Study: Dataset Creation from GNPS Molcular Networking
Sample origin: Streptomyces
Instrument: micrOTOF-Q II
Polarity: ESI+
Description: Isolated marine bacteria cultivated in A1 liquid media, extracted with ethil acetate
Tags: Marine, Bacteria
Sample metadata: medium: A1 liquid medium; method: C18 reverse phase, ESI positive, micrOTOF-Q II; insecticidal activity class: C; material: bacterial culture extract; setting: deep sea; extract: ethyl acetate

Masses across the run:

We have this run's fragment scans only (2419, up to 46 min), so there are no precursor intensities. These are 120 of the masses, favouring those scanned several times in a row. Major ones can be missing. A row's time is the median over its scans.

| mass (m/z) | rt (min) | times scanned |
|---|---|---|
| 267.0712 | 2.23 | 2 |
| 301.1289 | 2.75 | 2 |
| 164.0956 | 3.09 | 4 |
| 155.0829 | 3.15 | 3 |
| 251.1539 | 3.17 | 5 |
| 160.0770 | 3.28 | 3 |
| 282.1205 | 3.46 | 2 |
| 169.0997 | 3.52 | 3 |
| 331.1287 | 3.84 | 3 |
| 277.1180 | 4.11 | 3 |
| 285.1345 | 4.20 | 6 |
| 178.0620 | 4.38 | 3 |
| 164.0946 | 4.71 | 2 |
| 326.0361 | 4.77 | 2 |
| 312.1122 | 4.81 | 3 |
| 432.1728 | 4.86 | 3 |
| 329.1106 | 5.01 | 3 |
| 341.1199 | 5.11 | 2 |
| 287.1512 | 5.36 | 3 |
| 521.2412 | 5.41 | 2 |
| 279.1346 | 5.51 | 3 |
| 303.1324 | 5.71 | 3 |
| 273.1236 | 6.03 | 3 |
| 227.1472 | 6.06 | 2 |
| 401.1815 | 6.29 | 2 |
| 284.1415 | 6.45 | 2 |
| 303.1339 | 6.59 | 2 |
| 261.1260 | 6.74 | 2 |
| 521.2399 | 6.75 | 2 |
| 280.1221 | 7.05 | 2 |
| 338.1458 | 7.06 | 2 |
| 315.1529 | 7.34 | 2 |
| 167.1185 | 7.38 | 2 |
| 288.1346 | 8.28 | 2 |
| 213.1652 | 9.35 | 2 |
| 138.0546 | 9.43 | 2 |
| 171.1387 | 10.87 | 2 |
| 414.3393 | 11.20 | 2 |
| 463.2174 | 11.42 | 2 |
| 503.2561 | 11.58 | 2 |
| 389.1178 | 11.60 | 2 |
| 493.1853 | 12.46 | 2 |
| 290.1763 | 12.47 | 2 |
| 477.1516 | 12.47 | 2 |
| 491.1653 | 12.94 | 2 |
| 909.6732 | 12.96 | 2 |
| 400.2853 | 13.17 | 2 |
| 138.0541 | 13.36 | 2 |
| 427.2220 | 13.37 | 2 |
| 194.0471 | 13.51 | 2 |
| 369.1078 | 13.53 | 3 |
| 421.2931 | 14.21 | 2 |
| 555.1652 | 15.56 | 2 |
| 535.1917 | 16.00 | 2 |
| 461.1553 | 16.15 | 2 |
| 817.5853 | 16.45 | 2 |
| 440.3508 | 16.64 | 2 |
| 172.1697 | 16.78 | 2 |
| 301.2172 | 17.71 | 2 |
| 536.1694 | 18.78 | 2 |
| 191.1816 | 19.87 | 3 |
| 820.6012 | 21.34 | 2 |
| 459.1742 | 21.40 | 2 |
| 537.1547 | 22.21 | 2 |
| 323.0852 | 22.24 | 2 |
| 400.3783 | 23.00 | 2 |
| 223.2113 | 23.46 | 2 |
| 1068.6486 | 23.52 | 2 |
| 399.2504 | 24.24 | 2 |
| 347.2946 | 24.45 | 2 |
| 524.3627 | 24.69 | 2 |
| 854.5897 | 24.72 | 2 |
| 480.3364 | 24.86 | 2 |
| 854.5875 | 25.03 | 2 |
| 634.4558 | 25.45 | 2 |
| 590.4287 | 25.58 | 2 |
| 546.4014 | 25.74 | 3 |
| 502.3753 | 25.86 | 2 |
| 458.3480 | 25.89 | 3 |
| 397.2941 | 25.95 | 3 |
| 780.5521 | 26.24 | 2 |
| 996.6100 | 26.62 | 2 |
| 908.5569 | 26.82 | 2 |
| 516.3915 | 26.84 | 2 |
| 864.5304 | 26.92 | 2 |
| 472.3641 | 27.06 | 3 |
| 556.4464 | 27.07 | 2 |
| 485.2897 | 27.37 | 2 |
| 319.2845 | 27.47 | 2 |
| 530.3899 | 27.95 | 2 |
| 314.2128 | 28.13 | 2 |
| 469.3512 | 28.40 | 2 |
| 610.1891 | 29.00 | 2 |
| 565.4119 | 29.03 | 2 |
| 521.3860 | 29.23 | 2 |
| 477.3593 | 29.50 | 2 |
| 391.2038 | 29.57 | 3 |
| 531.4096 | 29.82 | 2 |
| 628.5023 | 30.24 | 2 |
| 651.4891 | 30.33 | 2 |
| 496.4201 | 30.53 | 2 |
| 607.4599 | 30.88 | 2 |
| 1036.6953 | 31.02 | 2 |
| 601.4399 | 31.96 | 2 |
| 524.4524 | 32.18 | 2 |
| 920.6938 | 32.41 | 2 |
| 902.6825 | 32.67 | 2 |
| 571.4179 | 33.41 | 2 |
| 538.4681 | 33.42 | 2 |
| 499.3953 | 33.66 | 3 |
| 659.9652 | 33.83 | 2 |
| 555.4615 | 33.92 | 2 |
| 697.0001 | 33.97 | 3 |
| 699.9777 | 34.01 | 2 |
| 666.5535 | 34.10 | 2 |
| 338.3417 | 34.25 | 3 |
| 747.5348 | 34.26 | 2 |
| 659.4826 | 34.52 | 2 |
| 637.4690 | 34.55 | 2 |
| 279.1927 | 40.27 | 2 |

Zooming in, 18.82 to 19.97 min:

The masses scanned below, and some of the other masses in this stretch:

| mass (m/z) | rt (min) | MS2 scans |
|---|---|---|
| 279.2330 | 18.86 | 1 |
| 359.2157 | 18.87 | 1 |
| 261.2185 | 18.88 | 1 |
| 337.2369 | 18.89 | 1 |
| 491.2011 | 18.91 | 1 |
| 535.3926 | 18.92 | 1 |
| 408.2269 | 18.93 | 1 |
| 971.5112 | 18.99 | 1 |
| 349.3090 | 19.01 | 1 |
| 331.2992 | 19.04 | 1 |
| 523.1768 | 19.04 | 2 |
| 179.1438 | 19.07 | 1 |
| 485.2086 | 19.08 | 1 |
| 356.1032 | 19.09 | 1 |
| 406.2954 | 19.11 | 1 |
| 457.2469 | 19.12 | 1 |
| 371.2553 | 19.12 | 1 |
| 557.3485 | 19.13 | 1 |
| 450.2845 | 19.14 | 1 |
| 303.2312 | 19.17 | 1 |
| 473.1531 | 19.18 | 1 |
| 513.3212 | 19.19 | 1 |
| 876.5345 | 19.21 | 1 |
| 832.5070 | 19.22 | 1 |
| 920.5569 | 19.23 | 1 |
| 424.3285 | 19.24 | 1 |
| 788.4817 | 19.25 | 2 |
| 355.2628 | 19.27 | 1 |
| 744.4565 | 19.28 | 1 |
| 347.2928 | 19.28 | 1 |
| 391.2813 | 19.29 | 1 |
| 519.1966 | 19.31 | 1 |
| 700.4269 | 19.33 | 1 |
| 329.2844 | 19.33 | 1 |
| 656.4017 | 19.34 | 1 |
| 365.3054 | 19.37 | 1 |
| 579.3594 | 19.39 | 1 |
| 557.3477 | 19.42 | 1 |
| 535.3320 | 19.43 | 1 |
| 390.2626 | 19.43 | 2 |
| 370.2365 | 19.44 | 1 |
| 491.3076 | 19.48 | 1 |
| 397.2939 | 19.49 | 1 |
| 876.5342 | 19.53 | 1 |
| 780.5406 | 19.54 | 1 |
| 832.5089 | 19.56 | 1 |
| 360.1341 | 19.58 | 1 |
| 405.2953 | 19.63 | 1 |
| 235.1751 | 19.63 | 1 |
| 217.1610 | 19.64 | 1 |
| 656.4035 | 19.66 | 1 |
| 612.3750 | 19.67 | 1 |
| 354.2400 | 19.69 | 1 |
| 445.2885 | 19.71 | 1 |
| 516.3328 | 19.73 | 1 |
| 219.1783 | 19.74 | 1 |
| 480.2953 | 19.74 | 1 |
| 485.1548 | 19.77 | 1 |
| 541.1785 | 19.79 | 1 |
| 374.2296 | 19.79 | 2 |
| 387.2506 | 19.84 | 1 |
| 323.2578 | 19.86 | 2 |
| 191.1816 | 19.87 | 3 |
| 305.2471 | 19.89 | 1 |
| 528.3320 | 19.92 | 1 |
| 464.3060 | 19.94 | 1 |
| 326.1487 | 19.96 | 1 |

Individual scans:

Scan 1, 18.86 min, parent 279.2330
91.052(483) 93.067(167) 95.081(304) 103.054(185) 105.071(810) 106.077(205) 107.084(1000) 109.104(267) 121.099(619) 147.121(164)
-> Ion formula probably C18H31O2+. Confidence 0.87.
Fragment ions: 103.054 C8H7+; 105.071 C8H9+ (C10H22O2 lost); 107.084 C8H11+ (C10H20O2 lost); 121.099 C9H13+ (C9H18O2 lost)

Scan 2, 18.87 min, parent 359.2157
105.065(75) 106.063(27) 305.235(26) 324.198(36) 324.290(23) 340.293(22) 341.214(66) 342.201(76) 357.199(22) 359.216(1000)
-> The ion is C20H32NaO4+. This ion alone may not settle the call.

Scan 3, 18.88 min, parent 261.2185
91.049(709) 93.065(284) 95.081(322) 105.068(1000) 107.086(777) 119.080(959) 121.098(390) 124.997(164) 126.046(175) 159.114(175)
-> Ion formula probably C18H29O+. This ion alone may not settle the call. Some main peaks are unassigned, so the spectrum may be mixed.

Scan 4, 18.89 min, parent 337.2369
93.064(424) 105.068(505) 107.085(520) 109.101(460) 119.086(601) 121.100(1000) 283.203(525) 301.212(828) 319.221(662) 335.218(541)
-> The ion is C20H33O4+. Some main peaks are unassigned, so the spectrum may be mixed.

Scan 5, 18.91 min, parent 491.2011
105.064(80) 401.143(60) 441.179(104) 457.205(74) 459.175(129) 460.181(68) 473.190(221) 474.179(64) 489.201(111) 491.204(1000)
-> Losses from the precursor: H2O to 473.190, CH4O to 459.175.

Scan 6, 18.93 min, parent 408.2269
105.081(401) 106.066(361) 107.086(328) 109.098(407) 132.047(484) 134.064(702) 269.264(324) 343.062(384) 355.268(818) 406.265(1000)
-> By mass alone: 107.086 C8H11+.

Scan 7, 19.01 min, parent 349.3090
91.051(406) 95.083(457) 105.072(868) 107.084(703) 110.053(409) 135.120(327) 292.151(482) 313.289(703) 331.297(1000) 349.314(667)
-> Losses from the precursor: H2O to 331.297.

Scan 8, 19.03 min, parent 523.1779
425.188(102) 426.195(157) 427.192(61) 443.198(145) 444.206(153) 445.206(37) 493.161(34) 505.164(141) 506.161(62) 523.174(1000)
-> Losses from the precursor: H2O to 505.164, CH2O to 493.161. Ranked ion formulas (unconfirmed): C32H28ClN2O3+, score 0.13.

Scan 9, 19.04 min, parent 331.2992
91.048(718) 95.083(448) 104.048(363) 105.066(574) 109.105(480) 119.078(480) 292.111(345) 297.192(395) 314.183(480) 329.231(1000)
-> No annotation.

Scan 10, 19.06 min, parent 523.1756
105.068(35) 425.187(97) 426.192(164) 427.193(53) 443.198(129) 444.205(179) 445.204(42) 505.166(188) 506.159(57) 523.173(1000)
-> Losses from the precursor: H2O to 505.166.

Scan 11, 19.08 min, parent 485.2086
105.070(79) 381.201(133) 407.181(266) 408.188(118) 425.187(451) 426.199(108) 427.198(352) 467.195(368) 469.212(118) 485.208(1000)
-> Losses from the precursor: H2O to 467.195, C2H4O2 to 425.187. Ranked ion formulas (unconfirmed): C29H29N2O5+, score 0.30; C19H38N2O8PS+, score 0.08.

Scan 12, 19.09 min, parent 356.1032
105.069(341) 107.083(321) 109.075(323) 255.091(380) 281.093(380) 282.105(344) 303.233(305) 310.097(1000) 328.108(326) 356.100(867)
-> Ion formula probably C21H14N3O3+.

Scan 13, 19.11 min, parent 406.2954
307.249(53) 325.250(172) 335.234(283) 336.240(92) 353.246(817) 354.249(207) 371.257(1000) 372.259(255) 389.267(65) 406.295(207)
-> Tentatively 3,12-Diketocholanic acid, CC(CCC(=O)O)C1CCC2C3CCC4CC(=O)CCC4(C)C3CC(=O)C12C or a related isomer (C24H36O4, [M+NH4]+). Confidence 0.50.
Structure candidates for C24H36O4 [M+NH4]+, most likely first: 0.44 3,12-Diketocholanic acid, CC(CCC(=O)O)C1CCC2C3CCC4CC(=O)CCC4(C)C3CC(=O)C12C; 0.06 3,6-Diketocholanic acid, CC(CCC(=O)O)C1CCC2C3CC(=O)C4CC(=O)CCC4(C)C3CCC12C; 0.50 something else
Fragment ions: 325.250 C23H33O+; 335.234 C24H31O+; 353.246 C24H33O2+ (2 H2O + NH3 lost); 371.257 C24H35O3+ (H2O + NH3 lost); 389.267 C24H37O4+ (NH3 lost); 406.295 precursor

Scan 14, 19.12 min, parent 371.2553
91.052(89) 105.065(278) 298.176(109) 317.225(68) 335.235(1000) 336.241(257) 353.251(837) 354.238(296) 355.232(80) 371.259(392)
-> Elutes with scan 13, and the two masses fit one molecule, C24H36O4, as [M+NH4]+ there and [M+H-H2O]+ here. So this ion is probably C24H35O3+.

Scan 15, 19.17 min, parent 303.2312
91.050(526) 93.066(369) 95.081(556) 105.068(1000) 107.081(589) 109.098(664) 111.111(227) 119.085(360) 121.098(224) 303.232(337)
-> The ion is C20H31O2+. Some main peaks are unassigned, so the spectrum may be mixed.

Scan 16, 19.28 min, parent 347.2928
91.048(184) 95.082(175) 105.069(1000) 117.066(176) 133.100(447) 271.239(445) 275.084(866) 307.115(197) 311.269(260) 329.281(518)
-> Ion formula probably C23H39O2+. Confidence 0.57.
Structure candidates for C23H38O2 [M+H]+, most likely first: 0.12 CCCC1(O)CCC2C3CCC4CC(=O)C(C)CC4(C)C3CCC21C; 0.06 Rosterolone, CCCC1(O)CCC2C3CCC4CC(=O)CC(C)C4(C)C3CCC21C; 0.04 16-(4-methylphenyl)hexadecanoic acid, Cc1ccc(CCCCCCCCCCCCCCCC(=O)O)cc1; 0.78 something else
Fragment ions: 105.069 C8H9+; 133.100 C10H13+; 271.239 C20H31+ (C3H8O2 lost); 311.269 C23H35+ (2 H2O lost); 329.281 C23H37O+ (H2O lost)

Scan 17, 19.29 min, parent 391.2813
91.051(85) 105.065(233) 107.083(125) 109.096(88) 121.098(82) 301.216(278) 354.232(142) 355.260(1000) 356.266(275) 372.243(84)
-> Ion formula probably C24H39O4+. Confidence 0.63.
Fragment ions: 301.216 C20H29O2+ (C4H10O2 lost); 355.260 C24H35O2+ (2 H2O lost)

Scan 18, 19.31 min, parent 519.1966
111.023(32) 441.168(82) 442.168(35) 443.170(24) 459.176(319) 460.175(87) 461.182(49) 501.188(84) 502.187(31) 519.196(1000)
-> Losses from the precursor: C2H4O2 to 459.176. Ranked ion formulas (unconfirmed): C23H32N2NaO10+, score 0.59; C25H31N2O10+, score 0.31. Top candidate: [M+Na]+ of C23H32N2O10.

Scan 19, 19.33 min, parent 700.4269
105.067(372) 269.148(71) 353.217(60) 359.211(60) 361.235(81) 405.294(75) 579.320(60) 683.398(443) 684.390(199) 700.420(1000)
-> Losses from the precursor: NH3 to 683.398.

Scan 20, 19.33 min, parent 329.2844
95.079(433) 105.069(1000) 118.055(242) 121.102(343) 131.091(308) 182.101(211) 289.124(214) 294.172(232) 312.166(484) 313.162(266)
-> By mass alone: 121.102 C9H13+.

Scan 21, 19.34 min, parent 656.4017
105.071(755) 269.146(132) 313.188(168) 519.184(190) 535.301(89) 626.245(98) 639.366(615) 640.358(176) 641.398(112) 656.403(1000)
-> Ranked ion formulas (unconfirmed): C34H58NO11+, score 0.13.

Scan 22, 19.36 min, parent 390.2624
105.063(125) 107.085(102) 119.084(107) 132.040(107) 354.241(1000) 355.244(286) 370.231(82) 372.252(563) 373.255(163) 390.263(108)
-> Ion formula probably C23H36NO4+. This scan alone may not settle the call. Confidence 0.71.
Structure candidates for C23H35NO4 [M+H]+, most likely first: 0.11 4-(15-carboxypentadec-9-enylamino)benzoic acid, O=C(O)CCCCCC=CCCCCCCCCNc1ccc(C(=O)O)cc1; 0.89 something else
Fragment ions: 107.085 C8H11+; 119.084 C9H11+; 354.241 C23H32NO2+ (2 H2O lost); 372.252 C23H34NO3+ (H2O lost); 390.263 precursor

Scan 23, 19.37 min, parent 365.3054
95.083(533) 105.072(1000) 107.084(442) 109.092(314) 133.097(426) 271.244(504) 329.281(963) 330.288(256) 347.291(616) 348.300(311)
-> Ion formula probably C23H41O3+. Confidence 0.84.
Fragment ions: 95.083 C7H11+; 107.084 C8H11+; 271.244 C20H31+; 329.281 C23H37O+ (2 H2O lost); 347.291 C23H39O2+ (H2O lost)

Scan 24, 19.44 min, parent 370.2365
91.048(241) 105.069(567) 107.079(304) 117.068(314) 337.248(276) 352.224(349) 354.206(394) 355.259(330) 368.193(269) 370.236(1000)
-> Losses from the precursor: H2O to 352.224. By mass alone: 107.079 C3H11N2O2+.

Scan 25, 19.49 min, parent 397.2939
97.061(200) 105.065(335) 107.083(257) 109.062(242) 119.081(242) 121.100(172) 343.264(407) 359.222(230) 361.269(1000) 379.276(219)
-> Ion formula probably C23H41O5+.

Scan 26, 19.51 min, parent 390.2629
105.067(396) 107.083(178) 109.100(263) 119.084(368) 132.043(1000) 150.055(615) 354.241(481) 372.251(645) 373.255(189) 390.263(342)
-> Likely formula C23H35NO4 ([M+H]+, ion C23H36NO4+). Confidence 0.71.
Fragment ions: 109.100 C8H13+; 119.084 C9H11+; 132.043 C8H6NO+; 150.055 C8H8NO2+; 354.241 C23H32NO2+ (2 H2O lost); 372.251 C23H34NO3+ (H2O lost); 390.263 precursor

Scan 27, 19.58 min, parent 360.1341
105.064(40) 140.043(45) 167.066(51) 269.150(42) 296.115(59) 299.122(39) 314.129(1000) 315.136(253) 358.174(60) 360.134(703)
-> Tentatively O=C(NC(Cc1ccccc1)C(=O)O)c1nccc2c1[nH]c1ccccc12 (C21H17N3O3, [M+H]+). Confidence 0.60. Likely class: Carboxylic acids and derivatives.
Structure candidates for C21H17N3O3 [M+H]+, most likely first: 0.60 O=C(NC(Cc1ccccc1)C(=O)O)c1nccc2c1[nH]c1ccccc12; 0.04 O=C(NC(Cc1ccccc1)C(=O)O)c1cc2c(cn1)[nH]c1ccccc12; 0.36 something else
Fragment ions: 105.064 C3H9N2O2+; 140.043 C5H6N3O2+; 296.115 C20H14N3+ (CH2O2 + H2O lost); 314.129 C20H16N3O+ (CH2O2 lost); 360.134 precursor

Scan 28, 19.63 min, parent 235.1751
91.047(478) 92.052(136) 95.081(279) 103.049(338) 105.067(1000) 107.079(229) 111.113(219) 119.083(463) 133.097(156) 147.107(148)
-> By mass alone: 107.079 C3H11N2O2+.

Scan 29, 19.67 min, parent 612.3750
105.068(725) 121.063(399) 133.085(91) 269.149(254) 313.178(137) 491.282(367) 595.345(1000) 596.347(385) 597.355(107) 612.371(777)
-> Losses from the precursor: NH3 to 595.345.

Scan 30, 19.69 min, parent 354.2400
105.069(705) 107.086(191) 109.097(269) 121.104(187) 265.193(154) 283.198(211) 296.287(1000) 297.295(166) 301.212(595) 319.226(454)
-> By mass alone: 107.086 C8H11+.

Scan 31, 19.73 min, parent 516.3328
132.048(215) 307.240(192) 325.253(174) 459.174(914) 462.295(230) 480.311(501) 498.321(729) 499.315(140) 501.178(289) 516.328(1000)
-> Losses from the precursor: H2O to 498.321, 2 H2O to 480.311, 3 H2O to 462.295.

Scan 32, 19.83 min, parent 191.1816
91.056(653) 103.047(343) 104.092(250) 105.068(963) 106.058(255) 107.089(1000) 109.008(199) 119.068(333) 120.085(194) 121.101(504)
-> Ion formula probably C14H23+. This scan alone may not settle the call. Some main peaks are unassigned, so the spectrum may be mixed.

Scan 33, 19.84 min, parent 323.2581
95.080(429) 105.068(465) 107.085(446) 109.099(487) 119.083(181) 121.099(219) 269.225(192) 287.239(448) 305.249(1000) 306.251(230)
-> Ion formula probably C20H35O3+. Confidence 0.67.
Fragment ions: 105.068 C8H9+; 107.085 C8H11+; 121.099 C9H13+; 269.225 C20H29+ (3 H2O lost); 287.239 C20H31O+ (2 H2O lost); 305.249 C20H33O2+ (H2O lost)

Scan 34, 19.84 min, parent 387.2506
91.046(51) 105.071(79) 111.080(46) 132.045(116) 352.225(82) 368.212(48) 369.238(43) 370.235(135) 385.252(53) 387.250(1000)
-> Losses from the precursor: H2O to 369.238.

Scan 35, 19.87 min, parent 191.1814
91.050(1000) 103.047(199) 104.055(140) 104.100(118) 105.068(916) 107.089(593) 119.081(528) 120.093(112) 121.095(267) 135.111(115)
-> Ion formula probably C14H23+. This scan alone may not settle the call. Some main peaks are unassigned, so the spectrum may be mixed.

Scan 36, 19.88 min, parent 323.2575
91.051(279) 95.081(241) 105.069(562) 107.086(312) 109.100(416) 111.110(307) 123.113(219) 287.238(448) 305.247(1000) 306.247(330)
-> Ion formula probably C20H35O3+. Confidence 0.67.
Fragment ions: 105.069 C8H9+; 107.086 C8H11+; 109.100 C8H13+; 287.238 C20H31O+ (2 H2O lost); 305.247 C20H33O2+ (H2O lost)

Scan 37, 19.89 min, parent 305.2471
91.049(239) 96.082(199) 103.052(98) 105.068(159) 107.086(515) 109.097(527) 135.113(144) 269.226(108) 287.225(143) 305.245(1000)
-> The ion is C20H33O2+.

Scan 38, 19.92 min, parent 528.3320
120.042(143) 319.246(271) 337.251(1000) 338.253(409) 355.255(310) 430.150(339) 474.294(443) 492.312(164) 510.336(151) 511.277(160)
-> Ion formula probably C31H46NO6+. Confidence 0.60. Likely class: Steroids and steroid derivatives.
Fragment ions: 120.042 C7H6NO+; 319.246 C17H35O5+; 337.251 C24H33O+ (C7H13NO5 lost); 474.294 C31H40NO3+ (3 H2O lost); 492.312 C31H42NO4+ (2 H2O lost)

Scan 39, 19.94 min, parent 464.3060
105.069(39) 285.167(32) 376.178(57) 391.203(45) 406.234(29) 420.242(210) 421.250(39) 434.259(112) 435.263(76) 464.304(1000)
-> Ion formula probably C32H38N3+. Confidence 0.89.
Structure candidates for C32H37N3 [M+H]+, most likely first: 0.11 CCN(CC)c1ccc(C=Cc2cc(-c3ccc(N(CC)CC)cc3)n(-c3ccccc3)c2)cc1; 0.03 CCN=C1C=CC(=C(c2ccc(N(C)CC)cc2)c2ccc(N(CC)CC)cc2)c2ccccc21; 0.86 something else
Fragment ions: 105.069 C8H9+; 420.242 C29H30N3+ (C3H8 lost); 434.259 C30H32N3+ (C2H6 lost); 464.304 precursor

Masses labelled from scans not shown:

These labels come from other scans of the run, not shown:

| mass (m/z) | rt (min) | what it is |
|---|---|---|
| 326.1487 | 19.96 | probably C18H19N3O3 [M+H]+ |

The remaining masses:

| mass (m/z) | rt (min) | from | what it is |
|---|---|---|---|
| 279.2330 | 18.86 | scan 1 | tentatively C18H31O2+ |
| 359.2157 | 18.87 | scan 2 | probably C20H32NaO4+ |
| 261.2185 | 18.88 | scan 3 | tentatively C18H29O+ (the spectrum may be mixed) |
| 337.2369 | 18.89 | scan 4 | probably C20H33O4+ (the spectrum may be mixed) |
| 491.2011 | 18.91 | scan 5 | not assigned |
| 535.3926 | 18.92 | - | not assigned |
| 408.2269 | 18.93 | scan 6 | not assigned |
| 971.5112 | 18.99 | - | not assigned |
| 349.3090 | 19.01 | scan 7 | not assigned |
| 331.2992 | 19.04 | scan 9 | not assigned |
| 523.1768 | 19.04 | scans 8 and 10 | not assigned |
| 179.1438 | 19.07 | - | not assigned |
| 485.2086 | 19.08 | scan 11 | not assigned |
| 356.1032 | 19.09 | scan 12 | tentatively C21H14N3O3+ |
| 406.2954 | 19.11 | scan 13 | tentatively 3,12-Diketocholanic acid or an isomer, C24H36O4 [M+NH4]+ |
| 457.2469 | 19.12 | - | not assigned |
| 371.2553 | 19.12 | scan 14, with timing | probably [M+H-H2O]+ of the molecule that gives 406.2954 (tentatively 3,12-Diketocholanic acid or an isomer) |
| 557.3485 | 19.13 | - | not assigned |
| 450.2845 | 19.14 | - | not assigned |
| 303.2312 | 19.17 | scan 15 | probably C20H31O2+ (the spectrum may be mixed) |
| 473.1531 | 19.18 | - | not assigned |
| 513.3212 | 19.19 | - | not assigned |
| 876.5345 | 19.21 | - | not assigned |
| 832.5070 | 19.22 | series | likely a PEG-type polymer or detergent, in a series with steps of C2H4O |
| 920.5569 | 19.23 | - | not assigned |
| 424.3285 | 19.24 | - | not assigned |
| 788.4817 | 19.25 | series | likely a PEG-type polymer or detergent, in a series with steps of C2H4O |
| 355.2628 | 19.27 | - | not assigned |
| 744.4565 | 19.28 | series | likely a PEG-type polymer or detergent, in a series with steps of C2H4O |
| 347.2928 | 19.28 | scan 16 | tentatively C23H39O2+ |
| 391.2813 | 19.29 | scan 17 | tentatively C24H39O4+ |
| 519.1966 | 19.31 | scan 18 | not assigned |
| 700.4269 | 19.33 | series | likely a PEG-type polymer or detergent, in a series with steps of C2H4O |
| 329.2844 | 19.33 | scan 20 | not assigned |
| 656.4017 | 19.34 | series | likely a PEG-type polymer or detergent, in a series with steps of C2H4O |
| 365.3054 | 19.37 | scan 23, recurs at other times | tentatively C23H41O3+ (perhaps background, or a peak's tail) |
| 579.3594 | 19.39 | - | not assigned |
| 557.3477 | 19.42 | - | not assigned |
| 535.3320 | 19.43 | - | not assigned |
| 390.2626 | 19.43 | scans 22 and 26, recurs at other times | probably C23H35NO4 [M+H]+ (perhaps background, or a peak's tail) |
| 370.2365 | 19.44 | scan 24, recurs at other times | not assigned (perhaps background, or a peak's tail) |
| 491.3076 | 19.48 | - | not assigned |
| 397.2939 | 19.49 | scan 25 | tentatively C23H41O5+ |
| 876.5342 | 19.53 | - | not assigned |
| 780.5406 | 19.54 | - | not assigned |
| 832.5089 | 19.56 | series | likely a PEG-type polymer or detergent, in a series with steps of C2H4O |
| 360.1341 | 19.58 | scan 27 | tentatively O=C(NC(Cc1ccccc1)C(=O)O)c1nccc2c1[nH]c1ccccc12, C21H17N3O3 [M+H]+ |
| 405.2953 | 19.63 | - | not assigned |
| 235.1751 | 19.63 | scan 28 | not assigned |
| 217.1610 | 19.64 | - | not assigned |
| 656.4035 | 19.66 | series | likely a PEG-type polymer or detergent, in a series with steps of C2H4O |
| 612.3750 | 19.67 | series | likely a PEG-type polymer or detergent, in a series with steps of C2H4O |
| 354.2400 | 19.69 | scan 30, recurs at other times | not assigned (perhaps background, or a peak's tail) |
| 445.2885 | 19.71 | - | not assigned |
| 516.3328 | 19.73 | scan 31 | not assigned |
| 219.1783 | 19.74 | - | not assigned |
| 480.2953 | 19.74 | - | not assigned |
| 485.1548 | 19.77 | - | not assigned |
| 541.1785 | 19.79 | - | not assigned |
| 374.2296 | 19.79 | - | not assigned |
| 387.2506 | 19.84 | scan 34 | not assigned |
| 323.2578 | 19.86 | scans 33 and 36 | tentatively C20H35O3+ |
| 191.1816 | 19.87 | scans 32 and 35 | tentatively C14H23+ (the spectrum may be mixed) |
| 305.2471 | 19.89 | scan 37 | probably C20H33O2+ |
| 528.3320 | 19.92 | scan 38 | tentatively C31H46NO6+ |
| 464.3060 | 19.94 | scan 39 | tentatively C32H38N3+ |

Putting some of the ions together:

- At 19.11 min, 2 masses probably come from one molecule, tentatively 3,12-Diketocholanic acid or an isomer (C24H36O4): 406.2954 [M+NH4]+ and 371.2553 [M+H-H2O]+.